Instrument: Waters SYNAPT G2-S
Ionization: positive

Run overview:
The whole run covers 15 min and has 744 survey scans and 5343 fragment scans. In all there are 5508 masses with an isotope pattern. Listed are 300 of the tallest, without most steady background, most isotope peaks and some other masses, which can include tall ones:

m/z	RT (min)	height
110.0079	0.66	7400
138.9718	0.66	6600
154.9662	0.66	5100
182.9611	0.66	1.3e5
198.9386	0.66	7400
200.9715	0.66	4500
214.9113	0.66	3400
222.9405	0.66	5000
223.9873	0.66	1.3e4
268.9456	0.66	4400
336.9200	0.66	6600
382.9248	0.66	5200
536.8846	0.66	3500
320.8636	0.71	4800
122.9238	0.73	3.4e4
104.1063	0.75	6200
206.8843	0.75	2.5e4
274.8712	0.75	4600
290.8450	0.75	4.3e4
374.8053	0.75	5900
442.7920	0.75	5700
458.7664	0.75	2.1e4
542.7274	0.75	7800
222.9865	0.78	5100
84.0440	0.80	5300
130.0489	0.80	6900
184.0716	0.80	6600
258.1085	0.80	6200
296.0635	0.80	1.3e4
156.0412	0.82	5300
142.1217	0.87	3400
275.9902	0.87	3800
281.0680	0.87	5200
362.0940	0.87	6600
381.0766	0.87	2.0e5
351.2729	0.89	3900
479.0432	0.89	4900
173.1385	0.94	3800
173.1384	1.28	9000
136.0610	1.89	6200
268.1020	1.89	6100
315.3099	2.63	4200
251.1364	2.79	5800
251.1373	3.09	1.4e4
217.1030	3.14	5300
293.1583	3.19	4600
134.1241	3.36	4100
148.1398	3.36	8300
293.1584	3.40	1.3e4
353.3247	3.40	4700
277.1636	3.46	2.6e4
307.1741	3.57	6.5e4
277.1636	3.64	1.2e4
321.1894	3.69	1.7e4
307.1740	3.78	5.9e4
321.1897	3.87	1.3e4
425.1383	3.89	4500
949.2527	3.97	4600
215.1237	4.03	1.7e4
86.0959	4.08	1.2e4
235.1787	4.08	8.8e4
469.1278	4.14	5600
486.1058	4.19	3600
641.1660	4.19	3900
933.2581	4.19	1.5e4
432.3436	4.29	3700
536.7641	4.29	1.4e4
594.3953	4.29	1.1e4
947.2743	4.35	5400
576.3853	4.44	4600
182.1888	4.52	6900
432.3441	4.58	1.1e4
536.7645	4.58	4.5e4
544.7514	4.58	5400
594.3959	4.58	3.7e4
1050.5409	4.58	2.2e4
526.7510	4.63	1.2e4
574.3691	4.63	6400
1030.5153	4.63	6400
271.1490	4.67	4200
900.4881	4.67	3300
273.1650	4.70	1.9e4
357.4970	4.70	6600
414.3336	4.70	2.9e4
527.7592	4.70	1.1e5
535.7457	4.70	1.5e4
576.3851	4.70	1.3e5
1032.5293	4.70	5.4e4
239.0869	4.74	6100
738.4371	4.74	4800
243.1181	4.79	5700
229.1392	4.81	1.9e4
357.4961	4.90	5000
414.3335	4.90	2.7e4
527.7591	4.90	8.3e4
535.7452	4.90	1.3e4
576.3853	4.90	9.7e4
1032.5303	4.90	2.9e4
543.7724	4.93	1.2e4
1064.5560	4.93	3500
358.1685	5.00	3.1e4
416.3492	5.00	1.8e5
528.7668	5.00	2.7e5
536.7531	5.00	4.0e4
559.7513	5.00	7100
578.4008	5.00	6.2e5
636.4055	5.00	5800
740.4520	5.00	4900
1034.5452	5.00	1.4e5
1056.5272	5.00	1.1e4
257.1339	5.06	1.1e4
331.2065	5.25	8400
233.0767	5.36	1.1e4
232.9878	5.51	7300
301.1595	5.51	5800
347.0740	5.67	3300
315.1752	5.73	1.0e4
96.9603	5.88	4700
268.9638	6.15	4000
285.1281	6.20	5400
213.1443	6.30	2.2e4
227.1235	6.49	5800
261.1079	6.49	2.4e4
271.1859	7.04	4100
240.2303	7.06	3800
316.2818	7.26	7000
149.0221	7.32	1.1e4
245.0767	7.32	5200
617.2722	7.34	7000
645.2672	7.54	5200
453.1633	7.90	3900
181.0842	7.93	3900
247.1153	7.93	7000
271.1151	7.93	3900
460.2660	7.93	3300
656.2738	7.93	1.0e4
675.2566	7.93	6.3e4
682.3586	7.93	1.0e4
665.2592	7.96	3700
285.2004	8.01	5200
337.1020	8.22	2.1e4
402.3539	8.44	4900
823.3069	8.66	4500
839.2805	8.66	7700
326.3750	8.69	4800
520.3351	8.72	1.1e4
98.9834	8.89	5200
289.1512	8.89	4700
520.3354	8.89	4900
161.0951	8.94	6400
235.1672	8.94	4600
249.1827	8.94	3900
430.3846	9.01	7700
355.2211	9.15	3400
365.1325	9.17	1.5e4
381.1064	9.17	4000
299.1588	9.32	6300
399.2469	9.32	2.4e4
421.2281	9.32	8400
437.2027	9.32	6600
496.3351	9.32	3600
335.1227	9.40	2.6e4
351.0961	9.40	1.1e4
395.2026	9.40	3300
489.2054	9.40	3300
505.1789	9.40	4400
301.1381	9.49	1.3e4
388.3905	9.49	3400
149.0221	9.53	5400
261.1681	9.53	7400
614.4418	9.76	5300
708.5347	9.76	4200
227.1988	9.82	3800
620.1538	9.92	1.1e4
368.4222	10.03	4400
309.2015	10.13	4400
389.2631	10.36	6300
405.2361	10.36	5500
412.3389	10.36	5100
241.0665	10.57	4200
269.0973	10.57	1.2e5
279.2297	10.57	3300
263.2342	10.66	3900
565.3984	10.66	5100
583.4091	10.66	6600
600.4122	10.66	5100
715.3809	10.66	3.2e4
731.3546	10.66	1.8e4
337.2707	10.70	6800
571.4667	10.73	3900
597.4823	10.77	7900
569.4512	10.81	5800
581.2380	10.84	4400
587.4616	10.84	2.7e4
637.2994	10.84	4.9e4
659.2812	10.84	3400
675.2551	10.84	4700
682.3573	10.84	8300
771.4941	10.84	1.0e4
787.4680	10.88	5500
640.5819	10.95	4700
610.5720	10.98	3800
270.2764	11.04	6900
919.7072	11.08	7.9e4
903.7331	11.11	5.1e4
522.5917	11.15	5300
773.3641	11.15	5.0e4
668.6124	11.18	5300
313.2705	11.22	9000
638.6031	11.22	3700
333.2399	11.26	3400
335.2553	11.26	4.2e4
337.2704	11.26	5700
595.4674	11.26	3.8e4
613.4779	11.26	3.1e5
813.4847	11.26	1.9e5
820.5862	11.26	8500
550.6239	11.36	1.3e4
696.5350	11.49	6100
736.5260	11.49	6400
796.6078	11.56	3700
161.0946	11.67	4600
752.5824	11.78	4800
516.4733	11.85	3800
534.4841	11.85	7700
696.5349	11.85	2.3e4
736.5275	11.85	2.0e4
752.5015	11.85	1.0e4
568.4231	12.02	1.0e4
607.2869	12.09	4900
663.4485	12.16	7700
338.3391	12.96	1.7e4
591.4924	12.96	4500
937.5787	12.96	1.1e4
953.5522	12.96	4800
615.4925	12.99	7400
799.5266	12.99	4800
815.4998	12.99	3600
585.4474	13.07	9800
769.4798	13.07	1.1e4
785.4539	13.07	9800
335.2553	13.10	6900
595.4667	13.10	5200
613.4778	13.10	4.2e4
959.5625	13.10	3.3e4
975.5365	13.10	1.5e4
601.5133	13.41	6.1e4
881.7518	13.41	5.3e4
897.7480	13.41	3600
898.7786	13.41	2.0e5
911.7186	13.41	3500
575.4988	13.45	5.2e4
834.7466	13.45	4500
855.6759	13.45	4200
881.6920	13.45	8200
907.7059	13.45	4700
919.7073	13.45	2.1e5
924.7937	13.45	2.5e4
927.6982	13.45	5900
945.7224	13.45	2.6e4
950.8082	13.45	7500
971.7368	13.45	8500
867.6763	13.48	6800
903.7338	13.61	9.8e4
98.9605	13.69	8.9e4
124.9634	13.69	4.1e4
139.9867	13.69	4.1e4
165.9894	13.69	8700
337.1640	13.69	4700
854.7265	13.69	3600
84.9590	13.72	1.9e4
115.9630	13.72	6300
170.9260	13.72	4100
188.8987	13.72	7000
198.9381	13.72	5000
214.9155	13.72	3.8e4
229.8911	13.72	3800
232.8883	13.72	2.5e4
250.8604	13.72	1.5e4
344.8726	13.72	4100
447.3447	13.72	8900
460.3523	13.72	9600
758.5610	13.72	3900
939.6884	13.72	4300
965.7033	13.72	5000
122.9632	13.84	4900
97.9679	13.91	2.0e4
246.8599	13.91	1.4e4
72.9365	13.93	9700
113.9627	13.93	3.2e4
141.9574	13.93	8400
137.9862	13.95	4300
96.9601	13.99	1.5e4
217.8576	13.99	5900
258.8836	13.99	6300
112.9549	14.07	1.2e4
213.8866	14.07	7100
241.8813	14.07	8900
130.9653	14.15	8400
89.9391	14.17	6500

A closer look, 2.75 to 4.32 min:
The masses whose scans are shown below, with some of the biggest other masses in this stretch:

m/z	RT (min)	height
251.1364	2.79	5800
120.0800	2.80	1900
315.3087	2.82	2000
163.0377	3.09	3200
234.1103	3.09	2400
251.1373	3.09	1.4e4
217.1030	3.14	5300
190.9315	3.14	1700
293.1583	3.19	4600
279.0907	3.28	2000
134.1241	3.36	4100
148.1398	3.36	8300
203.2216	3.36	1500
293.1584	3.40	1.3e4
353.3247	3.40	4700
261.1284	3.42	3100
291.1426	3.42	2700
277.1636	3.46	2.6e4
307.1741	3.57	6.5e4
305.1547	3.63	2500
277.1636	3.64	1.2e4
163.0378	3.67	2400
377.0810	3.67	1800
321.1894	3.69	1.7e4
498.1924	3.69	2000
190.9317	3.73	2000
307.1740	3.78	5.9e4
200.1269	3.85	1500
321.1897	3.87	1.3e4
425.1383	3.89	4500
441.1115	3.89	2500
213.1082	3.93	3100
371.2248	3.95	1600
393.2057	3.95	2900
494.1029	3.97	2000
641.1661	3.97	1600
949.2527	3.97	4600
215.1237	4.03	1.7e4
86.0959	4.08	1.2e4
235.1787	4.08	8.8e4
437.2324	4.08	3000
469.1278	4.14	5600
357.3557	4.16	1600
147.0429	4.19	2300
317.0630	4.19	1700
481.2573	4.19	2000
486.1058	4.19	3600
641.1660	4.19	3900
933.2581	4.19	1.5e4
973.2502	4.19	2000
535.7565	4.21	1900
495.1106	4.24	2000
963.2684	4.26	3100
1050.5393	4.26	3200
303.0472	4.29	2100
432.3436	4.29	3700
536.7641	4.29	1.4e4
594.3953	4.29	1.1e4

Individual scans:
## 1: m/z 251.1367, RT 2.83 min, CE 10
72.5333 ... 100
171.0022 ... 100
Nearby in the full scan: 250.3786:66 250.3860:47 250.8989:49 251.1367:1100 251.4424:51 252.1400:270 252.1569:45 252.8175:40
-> Ion formula probably C13H19N2O3+. A better scan would help confirm this. Some main peaks are unassigned, so the spectrum may be mixed.

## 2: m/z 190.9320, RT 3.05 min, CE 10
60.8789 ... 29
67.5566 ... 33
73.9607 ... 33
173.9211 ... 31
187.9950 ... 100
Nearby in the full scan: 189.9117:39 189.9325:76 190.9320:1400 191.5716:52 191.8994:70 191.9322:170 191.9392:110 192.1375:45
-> Likely inorganic or metal-containing ion. A better scan would help confirm this. (p = 0.77)

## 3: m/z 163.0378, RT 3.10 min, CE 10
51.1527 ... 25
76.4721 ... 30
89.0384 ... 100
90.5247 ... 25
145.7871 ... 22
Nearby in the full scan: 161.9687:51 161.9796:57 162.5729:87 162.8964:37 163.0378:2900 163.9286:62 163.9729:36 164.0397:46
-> Ion formula probably C9H7O3+. Possibly formed in the source. Some main peaks are unassigned, so the spectrum may be mixed.

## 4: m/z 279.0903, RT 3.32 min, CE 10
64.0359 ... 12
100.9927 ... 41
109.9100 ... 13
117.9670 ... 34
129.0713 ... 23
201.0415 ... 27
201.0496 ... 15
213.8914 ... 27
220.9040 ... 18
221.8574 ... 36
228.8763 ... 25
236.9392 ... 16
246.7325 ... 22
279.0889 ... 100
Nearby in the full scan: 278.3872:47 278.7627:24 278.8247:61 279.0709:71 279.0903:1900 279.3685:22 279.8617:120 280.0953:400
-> Composition C18H16OP+; not identified further. A better scan would help confirm this. Some main peaks are unassigned, so the spectrum may be mixed.

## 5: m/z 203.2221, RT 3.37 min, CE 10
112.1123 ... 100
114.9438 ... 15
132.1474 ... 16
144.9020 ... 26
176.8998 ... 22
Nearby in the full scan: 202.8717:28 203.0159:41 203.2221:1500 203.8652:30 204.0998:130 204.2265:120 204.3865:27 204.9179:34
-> Composition C10H27N4+; not identified further. A better scan would help confirm this. Some main peaks are unassigned, so the spectrum may be mixed.

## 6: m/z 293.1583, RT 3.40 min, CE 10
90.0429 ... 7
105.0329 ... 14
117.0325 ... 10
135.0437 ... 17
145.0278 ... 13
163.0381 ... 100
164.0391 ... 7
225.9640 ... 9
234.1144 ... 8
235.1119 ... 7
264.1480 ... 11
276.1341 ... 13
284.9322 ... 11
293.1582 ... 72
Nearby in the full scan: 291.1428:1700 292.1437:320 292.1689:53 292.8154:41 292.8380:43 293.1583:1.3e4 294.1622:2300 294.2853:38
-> Candidate ion formulas, none certain: C14H21N4O3+, score 0.83. The first would be C14H20N4O3 as [M+H]+. Assuming C14H21N4O3+: fragment formulas: 276.1341 C14H18N3O3+, 163.0381 C9H7O3+, 145.0278 C9H5O2+, 135.0437 C8H7O2+, 117.0325 C8H5O+, 105.0329 C7H5O+. Mass differences fit NH3 to 276.1341.

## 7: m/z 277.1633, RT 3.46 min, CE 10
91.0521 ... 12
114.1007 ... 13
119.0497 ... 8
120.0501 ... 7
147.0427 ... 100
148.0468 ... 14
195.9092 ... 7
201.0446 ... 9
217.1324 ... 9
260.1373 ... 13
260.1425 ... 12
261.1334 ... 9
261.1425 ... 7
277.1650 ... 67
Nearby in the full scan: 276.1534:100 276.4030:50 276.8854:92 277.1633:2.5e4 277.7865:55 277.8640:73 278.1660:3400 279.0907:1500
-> [M+H]+ of C14H20N4O2; best candidate, uncertain: Coumaroyl agmatine, NC(N)=NCCCCNC(=O)C=Cc1ccc(O)cc1. (p = 0.61).
Structure candidates for C14H20N4O2 [M+H]+, most likely first:
Coumaroyl agmatine, NC(N)=NCCCCNC(=O)C=Cc1ccc(O)cc1, p=0.61
NC(N)=NCCCCNC(=O)C=Cc1cccc(O)c1 (in silico), p=0.03
something else, p=0.36
Assigned peaks:
119.0497 = C8H7O+ (loss of C6H14N4O)
147.0427 = C9H7O2+ (loss of C5H14N4)
217.1324 = C13H17N2O+ (loss of CH4N2O)
260.1373 = C14H18N3O2+ (loss of NH3)
261.1334 = C13H17N4O2+ (loss of CH4)
277.1650 = precursor

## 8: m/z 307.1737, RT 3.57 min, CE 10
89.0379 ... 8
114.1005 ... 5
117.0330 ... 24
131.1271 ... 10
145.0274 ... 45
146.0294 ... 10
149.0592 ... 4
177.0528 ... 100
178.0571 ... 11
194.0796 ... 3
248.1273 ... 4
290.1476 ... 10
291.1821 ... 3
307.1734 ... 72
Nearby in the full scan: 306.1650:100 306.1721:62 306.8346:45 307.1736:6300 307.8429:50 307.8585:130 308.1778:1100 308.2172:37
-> Tentative: Feruloyl agmatine (C15H22N4O3, [M+H]+), O(C)c1cc(C=CC(=O)NCCCCN=C(N)N)ccc1O, or a close isomer.
Assigned peaks:
117.0330 = C8H5O+ (loss of C7H18N4O2)
145.0274 = C9H5O2+ (loss of C6H18N4O)
149.0592 = C9H9O2+ (loss of C6H14N4O)
194.0796 = C10H12NO3+ (loss of C5H11N3)
248.1273 = C14H18NO3+ (loss of CH5N3)
290.1476 = C15H20N3O3+ (loss of NH3)
307.1734 = precursor

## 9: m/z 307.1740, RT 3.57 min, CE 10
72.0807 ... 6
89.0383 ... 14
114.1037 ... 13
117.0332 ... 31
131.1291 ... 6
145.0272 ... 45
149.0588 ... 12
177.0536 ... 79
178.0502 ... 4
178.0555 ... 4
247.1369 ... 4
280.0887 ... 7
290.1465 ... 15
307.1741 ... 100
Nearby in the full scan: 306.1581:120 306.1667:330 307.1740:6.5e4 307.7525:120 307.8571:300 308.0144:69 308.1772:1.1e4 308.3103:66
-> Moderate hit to Feruloyl agmatine, COc1cc(C=CC(=O)NCCCCN=C(N)N)ccc1O; C15H22N4O3 as [M+H]+. The formula is firmer than the structure.
Assigned peaks:
117.0332 = C8H5O+ (loss of C7H18N4O2)
131.1291 = C5H15N4+ (loss of C10H8O3)
145.0272 = C9H5O2+ (loss of C6H18N4O)
149.0588 = C9H9O2+ (loss of C6H14N4O)
177.0536 = C10H9O3+ (loss of C5H14N4)
178.0502 = C9H8NO3+ (loss of C6H15N3)
307.1741 = precursor

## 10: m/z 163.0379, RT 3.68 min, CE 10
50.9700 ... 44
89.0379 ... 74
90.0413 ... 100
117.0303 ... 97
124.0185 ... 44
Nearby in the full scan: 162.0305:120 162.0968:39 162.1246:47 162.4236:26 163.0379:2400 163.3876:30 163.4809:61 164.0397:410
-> Composition C9H7O3+; not identified further. Some main peaks are unassigned, so the spectrum may be mixed.

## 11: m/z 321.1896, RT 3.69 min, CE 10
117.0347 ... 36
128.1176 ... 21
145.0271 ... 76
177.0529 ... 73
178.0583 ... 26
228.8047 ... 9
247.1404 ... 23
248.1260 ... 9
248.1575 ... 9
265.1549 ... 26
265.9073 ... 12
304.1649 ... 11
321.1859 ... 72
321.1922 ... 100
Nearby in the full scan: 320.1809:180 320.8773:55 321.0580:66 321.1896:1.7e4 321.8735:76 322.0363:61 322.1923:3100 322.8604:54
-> Ion formula probably C16H25N4O3+. A better scan would help confirm this. (p = 0.73).
Structure candidates for C16H24N4O3 [M+H]+, most likely first:
COc1cc(C=CC(=O)NCCCCCNC(=N)N)ccc1O (in silico), p=0.13
something else, p=0.87
Assigned peaks:
128.1176 = C6H14N3+ (loss of C10H11NO3)
145.0271 = C9H5O2+ (loss of C7H20N4O)
265.1549 = C14H21N2O3+ (loss of C2H4N2)
304.1649 = C16H22N3O3+ (loss of NH3)
321.1922 = precursor

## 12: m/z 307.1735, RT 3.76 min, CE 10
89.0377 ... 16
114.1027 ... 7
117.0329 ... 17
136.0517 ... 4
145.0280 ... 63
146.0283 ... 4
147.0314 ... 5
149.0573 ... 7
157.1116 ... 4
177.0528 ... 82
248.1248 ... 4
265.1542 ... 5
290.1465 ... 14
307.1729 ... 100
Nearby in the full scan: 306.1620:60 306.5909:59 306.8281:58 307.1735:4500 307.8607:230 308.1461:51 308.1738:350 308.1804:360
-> [M+H]+ of C15H22N4O3. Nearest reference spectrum Feruloyl agmatine, COc1cc(C=CC(=O)NCCCCN=C(N)N)ccc1O; the fit is partial, so an isomer is as likely.
Assigned peaks:
114.1027 = C5H12N3+ (loss of C10H11NO3)
117.0329 = C8H5O+ (loss of C7H18N4O2)
145.0280 = C9H5O2+ (loss of C6H18N4O)
307.1729 = precursor

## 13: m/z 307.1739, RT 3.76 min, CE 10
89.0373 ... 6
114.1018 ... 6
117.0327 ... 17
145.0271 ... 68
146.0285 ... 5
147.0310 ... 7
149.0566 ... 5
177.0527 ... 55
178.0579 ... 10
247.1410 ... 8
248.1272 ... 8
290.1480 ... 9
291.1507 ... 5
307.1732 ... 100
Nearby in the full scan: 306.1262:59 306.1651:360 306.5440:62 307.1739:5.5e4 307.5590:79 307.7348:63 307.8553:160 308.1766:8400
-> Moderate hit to Feruloyl agmatine, N(CCCCNC(=O)C=Cc1ccc(O)c(OC)c1)=C(N)N; C15H22N4O3 as [M+H]+. The formula is firmer than the structure.
Assigned peaks:
114.1018 = C5H12N3+ (loss of C10H11NO3)
117.0327 = C8H5O+ (loss of C7H18N4O2)
145.0271 = C9H5O2+ (loss of C6H18N4O)
177.0527 = C8H7N3O2+•
248.1272 = C14H18NO3+ (loss of CH5N3)
290.1480 = C15H20N3O3+ (loss of NH3)
307.1732 = precursor

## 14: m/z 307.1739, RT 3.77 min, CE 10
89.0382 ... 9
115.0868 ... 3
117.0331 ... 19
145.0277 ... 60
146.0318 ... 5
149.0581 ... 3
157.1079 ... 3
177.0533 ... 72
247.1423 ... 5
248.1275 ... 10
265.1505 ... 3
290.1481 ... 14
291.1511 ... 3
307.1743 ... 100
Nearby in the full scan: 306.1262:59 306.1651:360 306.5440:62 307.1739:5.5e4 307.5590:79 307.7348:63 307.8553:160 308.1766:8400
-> Tentative: Feruloyl agmatine (C15H22N4O3, [M+H]+), COc1cc(C=CC(=O)NCCCCN=C(N)N)ccc1O, or a close isomer.
Assigned peaks:
115.0868 = C5H11N2O+ (loss of C10H12N2O2)
117.0331 = C8H5O+ (loss of C7H18N4O2)
145.0277 = C9H5O2+ (loss of C6H18N4O)
177.0533 = C10H9O3+ (loss of C5H14N4)
247.1423 = C14H19N2O2+ (loss of CH4N2O)
248.1275 = C14H18NO3+ (loss of CH5N3)
290.1481 = C15H20N3O3+ (loss of NH3)
307.1743 = precursor

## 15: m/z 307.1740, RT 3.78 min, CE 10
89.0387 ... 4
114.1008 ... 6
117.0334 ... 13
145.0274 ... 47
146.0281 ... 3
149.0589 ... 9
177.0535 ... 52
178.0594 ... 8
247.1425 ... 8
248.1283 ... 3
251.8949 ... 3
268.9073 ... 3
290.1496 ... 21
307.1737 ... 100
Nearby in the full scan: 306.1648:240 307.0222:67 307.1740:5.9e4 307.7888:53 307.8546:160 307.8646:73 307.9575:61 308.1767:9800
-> Tentative: Feruloyl agmatine (C15H22N4O3, [M+H]+), N(CCCCN=C(N)N)C(=O)C=Cc1ccc(O)c(OC)c1, or a close isomer.
Assigned peaks:
117.0334 = C8H5O+ (loss of C7H18N4O2)
145.0274 = C9H5O2+ (loss of C6H18N4O)
149.0589 = C9H9O2+ (loss of C6H14N4O)
177.0535 = C10H9O3+ (loss of C5H14N4)
247.1425 = C14H19N2O2+ (loss of CH4N2O)
248.1283 = C14H18NO3+ (loss of CH5N3)
290.1496 = C15H20N3O3+ (loss of NH3)
307.1737 = precursor

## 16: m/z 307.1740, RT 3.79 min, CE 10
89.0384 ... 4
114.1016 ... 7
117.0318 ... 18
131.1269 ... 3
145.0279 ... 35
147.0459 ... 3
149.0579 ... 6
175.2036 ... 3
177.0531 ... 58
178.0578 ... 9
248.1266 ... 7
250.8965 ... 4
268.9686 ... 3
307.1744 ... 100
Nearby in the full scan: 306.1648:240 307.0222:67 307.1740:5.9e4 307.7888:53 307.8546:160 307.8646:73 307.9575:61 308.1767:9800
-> Tentative: Feruloyl agmatine (C15H22N4O3, [M+H]+), COc1cc(C=CC(=O)NCCCCN=C(N)N)ccc1O, or a close isomer.
Assigned peaks:
114.1016 = C5H12N3+ (loss of C10H11NO3)
145.0279 = C9H5O2+ (loss of C6H18N4O)
149.0579 = C7H7N3O+•
177.0531 = C10H9O3+ (loss of C5H14N4)
248.1266 = C14H18NO3+ (loss of CH5N3)
307.1744 = precursor

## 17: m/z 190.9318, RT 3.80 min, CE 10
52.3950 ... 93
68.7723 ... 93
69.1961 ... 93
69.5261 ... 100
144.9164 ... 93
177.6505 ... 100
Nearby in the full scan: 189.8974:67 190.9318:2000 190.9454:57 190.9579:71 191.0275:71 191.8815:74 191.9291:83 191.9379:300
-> Likely inorganic or metal-containing ion. A better scan would help confirm this. (p = 0.77)

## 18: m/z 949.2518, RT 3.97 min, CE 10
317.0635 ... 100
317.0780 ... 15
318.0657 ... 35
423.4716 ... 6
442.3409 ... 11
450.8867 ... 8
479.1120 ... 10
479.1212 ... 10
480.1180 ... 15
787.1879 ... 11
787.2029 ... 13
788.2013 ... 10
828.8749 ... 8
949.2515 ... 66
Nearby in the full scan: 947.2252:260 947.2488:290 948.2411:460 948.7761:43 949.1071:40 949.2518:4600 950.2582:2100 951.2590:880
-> [M]+ of C43H49O24; a weak lead is COc1cc(-c2[o+]c3cc(O)cc(OC4OC(CO)C(O)C(O)C4O)c3cc2OC2OC(COC3OC(C)C(OC(=O)C=Cc4ccc(O)c(O)c4)C(O)C3O)C(O)C(O)C2O)cc(O)c1O or something close to it. (p = 0.51).
Structure candidates for C43H49O24 [M]+, most likely first:
COc1cc(-c2[o+]c3cc(O)cc(OC4OC(CO)C(O)C(O)C4O)c3cc2OC2OC(COC3OC(C)C(OC(=O)C=Cc4ccc(O)c(O)c4)C(O)C3O)C(O)C(O)C2O)cc(O)c1O, p=0.15
COc1cc(-c2[o+]c3cc(O)cc(OC4OC(CO)C(O)C(O)C4O)c3cc2OC2OC(COC3OC(C)C(O)C(O)C3O)C(O)C(OC(=O)C=Cc3ccc(O)c(O)c3)C2O)cc(O)c1O, p=0.03
something else, p=0.82
Assigned peaks:
317.0635 = C16H13O7+
317.0780 = C20H13O4+
479.1120 = C29H19O7+
479.1212 = C15H27O17+
480.1180 = C29H20O7+•
787.2029 = C37H39O19+ (loss of C6H10O5)
788.2013 = C33H40O22+•
949.2515 = precursor

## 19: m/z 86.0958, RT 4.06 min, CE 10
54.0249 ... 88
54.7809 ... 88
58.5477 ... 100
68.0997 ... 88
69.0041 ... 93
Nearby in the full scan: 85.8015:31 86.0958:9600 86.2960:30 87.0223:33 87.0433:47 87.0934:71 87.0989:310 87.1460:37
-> Ion formula probably C5H12N+. Possibly formed in the source. Some main peaks are unassigned, so the spectrum may be mixed.

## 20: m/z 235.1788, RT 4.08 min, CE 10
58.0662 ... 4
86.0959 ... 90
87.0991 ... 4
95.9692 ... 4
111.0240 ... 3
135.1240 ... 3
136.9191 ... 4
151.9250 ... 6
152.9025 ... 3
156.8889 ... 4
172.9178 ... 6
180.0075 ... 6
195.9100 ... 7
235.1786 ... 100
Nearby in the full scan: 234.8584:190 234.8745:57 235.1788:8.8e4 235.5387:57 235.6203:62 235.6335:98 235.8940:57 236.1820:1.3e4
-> Ion C14H23N2O+, likely [M+H]+ of C14H22N2O; structure open. (p = 0.95).
Assigned peaks:
86.0959 = C5H12N+ (loss of C9H11NO)
235.1786 = precursor

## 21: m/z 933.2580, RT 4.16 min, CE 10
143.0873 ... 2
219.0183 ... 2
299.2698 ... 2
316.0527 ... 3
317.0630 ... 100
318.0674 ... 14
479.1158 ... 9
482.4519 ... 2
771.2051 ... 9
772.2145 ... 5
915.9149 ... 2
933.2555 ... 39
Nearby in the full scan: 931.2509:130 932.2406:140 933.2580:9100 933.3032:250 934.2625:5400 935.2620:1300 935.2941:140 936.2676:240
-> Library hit: Petunidin-3-coumaroyl rutinoside-5-glucoside; C43H49O23; [M]+; COc1cc(-c2[o+]c3cc(O)cc(OC4OC(CO)C(O)C(O)C4O)c3cc2OC2OC(COC3OC(C)C(OC(=O)C=Cc4ccc(O)cc4)C(O)C3O)C(O)C(O)C2O)cc(O)c1O. Stereochemistry is not determined.
Assigned peaks:
317.0630 = C16H13O7+
479.1158 = C22H23O12+
933.2555 = precursor

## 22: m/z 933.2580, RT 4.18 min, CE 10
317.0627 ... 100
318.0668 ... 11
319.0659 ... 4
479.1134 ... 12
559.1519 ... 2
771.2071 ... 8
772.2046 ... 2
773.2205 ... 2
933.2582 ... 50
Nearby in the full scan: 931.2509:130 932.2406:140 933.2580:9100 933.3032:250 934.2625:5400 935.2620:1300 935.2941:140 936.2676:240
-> C43H49O23, seen as [M]+. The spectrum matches Petunidin-3-coumaroyl rutinoside-5-glucoside, COc1cc(-c2[o+]c3cc(O)cc(OC4OC(CO)C(O)C(O)C4O)c3cc2OC2OC(COC3OC(C)C(OC(=O)C=Cc4ccc(O)cc4)C(O)C3O)C(O)C(O)C2O)cc(O)c1O (MSI level 2). Stereochemistry is not determined.
Assigned peaks:
317.0627 = C16H13O7+
319.0659 = C12H15O10+
933.2582 = precursor

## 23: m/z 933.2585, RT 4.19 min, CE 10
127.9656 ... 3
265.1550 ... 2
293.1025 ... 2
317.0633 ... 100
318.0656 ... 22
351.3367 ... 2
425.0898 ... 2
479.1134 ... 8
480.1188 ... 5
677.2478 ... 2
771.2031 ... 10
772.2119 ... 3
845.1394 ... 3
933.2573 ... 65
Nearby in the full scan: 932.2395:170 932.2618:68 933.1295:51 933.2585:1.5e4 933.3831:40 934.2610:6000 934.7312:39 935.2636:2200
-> Level 2: Petunidin-3-coumaroyl rutinoside-5-glucoside | C43H49O23 | [M]+ | c1c(O)cc2[o+]c(-c3cc(O)c(O)c(OC)c3)c(OC3OC(COC4OC(C)C(OC(=O)C=Cc5ccc(O)cc5)C(O)C4O)C(O)C(O)C3O)cc2c1OC1OC(CO)C(O)C(O)C1O A positional isomer or stereoisomer could give the same spectrum.
Assigned peaks:
317.0633 = C16H13O7+
933.2573 = precursor

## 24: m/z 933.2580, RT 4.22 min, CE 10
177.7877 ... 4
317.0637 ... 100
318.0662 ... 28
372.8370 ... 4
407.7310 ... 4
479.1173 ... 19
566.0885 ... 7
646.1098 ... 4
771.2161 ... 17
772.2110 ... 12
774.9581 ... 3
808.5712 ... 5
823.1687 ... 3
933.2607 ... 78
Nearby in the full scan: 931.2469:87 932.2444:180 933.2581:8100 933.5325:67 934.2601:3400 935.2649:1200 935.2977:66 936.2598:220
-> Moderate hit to Petunidin-3-coumaroyl rutinoside-5-glucoside, COc1cc(-c2[o+]c3cc(O)cc(OC4OC(CO)C(O)C(O)C4O)c3cc2OC2OC(COC3OC(C)C(OC(=O)C=Cc4ccc(O)cc4)C(O)C3O)C(O)C(O)C2O)cc(O)c1O; C43H49O23 as [M]+. The formula is firmer than the structure.
Assigned peaks:
317.0637 = C16H13O7+
479.1173 = C22H23O12+
933.2607 = precursor

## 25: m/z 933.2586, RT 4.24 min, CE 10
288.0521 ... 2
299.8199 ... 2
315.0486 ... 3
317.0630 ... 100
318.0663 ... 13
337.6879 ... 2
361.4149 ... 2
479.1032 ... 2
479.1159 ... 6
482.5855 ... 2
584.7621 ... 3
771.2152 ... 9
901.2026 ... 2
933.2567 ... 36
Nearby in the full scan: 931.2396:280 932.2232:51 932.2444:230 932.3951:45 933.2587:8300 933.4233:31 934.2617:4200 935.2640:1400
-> Level 3: C43H49O23 | [M]+ | Petunidin-3-coumaroyl rutinoside-5-glucoside or isomer | COc1cc(-c2[o+]c3cc(O)cc(OC4OC(CO)C(O)C(O)C4O)c3cc2OC2OC(COC3OC(C)C(OC(=O)C=Cc4ccc(O)cc4)C(O)C3O)C(O)C(O)C2O)cc(O)c1O.
Assigned peaks:
317.0630 = C16H13O7+
479.1159 = C22H23O12+
933.2567 = precursor

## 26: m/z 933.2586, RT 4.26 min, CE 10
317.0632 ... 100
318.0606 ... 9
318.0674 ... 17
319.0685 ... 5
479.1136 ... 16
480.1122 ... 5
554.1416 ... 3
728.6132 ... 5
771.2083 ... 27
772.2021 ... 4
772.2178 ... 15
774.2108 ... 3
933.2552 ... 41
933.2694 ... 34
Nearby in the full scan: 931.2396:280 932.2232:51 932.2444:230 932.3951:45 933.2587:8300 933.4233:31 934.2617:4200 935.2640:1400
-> Tentative: Petunidin-3-coumaroyl rutinoside-5-glucoside (C43H49O23, [M]+), COc1cc(-c2[o+]c3cc(O)cc(OC4OC(CO)C(O)C(O)C4O)c3cc2OC2OC(COC3OC(C)C(OC(=O)C=Cc4ccc(O)cc4)C(O)C3O)C(O)C(O)C2O)cc(O)c1O, or a close isomer.
Assigned peaks:
317.0632 = C16H13O7+
771.2083 = C37H39O18+ (loss of C6H10O5)
772.2178 = C37H40O18+•
933.2552 = precursor
933.2694 = precursor

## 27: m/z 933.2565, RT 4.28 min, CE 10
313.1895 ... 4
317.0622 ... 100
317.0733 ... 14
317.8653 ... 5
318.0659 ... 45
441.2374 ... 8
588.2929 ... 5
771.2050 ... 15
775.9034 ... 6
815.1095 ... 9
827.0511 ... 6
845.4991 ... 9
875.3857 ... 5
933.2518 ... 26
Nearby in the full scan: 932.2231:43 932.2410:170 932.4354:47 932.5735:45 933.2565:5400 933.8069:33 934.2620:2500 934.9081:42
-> Composition C43H49O23+; not identified further. A better scan would help confirm this.

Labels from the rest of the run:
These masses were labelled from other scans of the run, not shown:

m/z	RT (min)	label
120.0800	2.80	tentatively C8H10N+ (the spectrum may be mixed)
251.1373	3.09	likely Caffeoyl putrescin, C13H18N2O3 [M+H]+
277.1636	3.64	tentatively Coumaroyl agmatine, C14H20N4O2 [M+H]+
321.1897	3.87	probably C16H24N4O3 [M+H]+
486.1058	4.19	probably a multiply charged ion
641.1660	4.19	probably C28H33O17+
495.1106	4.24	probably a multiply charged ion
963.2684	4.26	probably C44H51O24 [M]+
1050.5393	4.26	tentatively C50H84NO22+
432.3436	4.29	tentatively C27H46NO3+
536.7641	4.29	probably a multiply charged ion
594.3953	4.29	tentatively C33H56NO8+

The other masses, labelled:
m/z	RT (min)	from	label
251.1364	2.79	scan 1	tentatively C13H19N2O3+ (the spectrum may be mixed)
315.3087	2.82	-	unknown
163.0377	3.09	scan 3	tentatively C9H7O3+ (the spectrum may be mixed)
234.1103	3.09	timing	probably [M+H-NH3]+ of the molecule that gives 251.1373 (likely Caffeoyl putrescin)
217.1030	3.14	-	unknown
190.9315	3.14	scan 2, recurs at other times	probably an inorganic or metal-containing ion (perhaps background, or a peak's tail)
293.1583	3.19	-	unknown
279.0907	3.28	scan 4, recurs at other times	probably C18H16OP+ (the spectrum may be mixed) (perhaps background, or a peak's tail)
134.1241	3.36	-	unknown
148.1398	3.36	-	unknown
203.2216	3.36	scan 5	probably C10H27N4+ (the spectrum may be mixed)
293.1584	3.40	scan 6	unknown
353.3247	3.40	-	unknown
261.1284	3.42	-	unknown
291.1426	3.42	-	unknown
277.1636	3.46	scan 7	tentatively Coumaroyl agmatine, C14H20N4O2 [M+H]+
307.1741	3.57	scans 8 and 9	tentatively Feruloyl agmatine or an isomer, C15H22N4O3 [M+H]+
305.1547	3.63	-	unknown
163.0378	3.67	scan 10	probably C9H7O3+ (the spectrum may be mixed)
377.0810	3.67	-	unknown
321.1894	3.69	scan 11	tentatively C16H25N4O3+
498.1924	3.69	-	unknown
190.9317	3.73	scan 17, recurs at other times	probably an inorganic or metal-containing ion (perhaps background, or a peak's tail)
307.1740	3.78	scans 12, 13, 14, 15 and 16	tentatively Feruloyl agmatine or an isomer, C15H22N4O3 [M+H]+
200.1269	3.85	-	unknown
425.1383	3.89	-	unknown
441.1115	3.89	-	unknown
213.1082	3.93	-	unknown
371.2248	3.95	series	likely an ethoxylated polymer, one of a series with steps of C2H4O
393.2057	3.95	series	likely an ethoxylated polymer, one of a series with steps of C2H4O
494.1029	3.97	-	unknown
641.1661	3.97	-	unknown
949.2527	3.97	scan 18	tentatively COc1cc(-c2[o+]c3cc(O)cc(OC4OC(CO)C(O)C(O)C4O)c3cc2OC2OC(COC3OC(C)C(OC(=O)C=Cc4ccc(O)c(O)c4)C(O)C3O)C(O)C(O)C2O)cc(O)c1O or an isomer, C43H49O24 [M]+
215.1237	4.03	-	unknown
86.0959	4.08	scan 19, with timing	C5H12N+, probably an in-source fragment of the molecule that gives 235.1787 (C14H22N2O)
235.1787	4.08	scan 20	probably C14H22N2O [M+H]+
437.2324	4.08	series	likely an ethoxylated polymer, one of a series with steps of C2H4O
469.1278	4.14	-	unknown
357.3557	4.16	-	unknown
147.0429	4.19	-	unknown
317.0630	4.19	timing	probably an in-source fragment of the molecule that gives 933.2581 (putatively Petunidin-3-coumaroyl rutinoside-5-glucoside or an isomer)
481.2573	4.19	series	likely an ethoxylated polymer, one of a series with steps of C2H4O
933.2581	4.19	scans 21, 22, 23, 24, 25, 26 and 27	putatively Petunidin-3-coumaroyl rutinoside-5-glucoside or an isomer, C43H49O23 [M]+
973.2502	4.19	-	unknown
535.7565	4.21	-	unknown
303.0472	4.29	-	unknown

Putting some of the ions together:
- At 3.09 min, 2 masses probably come from one molecule, likely Caffeoyl putrescin (C13H18N2O3): 251.1373 [M+H]+ and 234.1103 [M+H-NH3]+.
- At 4.08 min, 2 masses probably come from one molecule, C14H22N2O: 235.1787 [M+H]+ and 86.0959 fragment.
- At 4.19 min, 2 masses probably come from one molecule, putatively Petunidin-3-coumaroyl rutinoside-5-glucoside or an isomer (C43H49O23): 933.2581 [M]+ and 317.0630 fragment.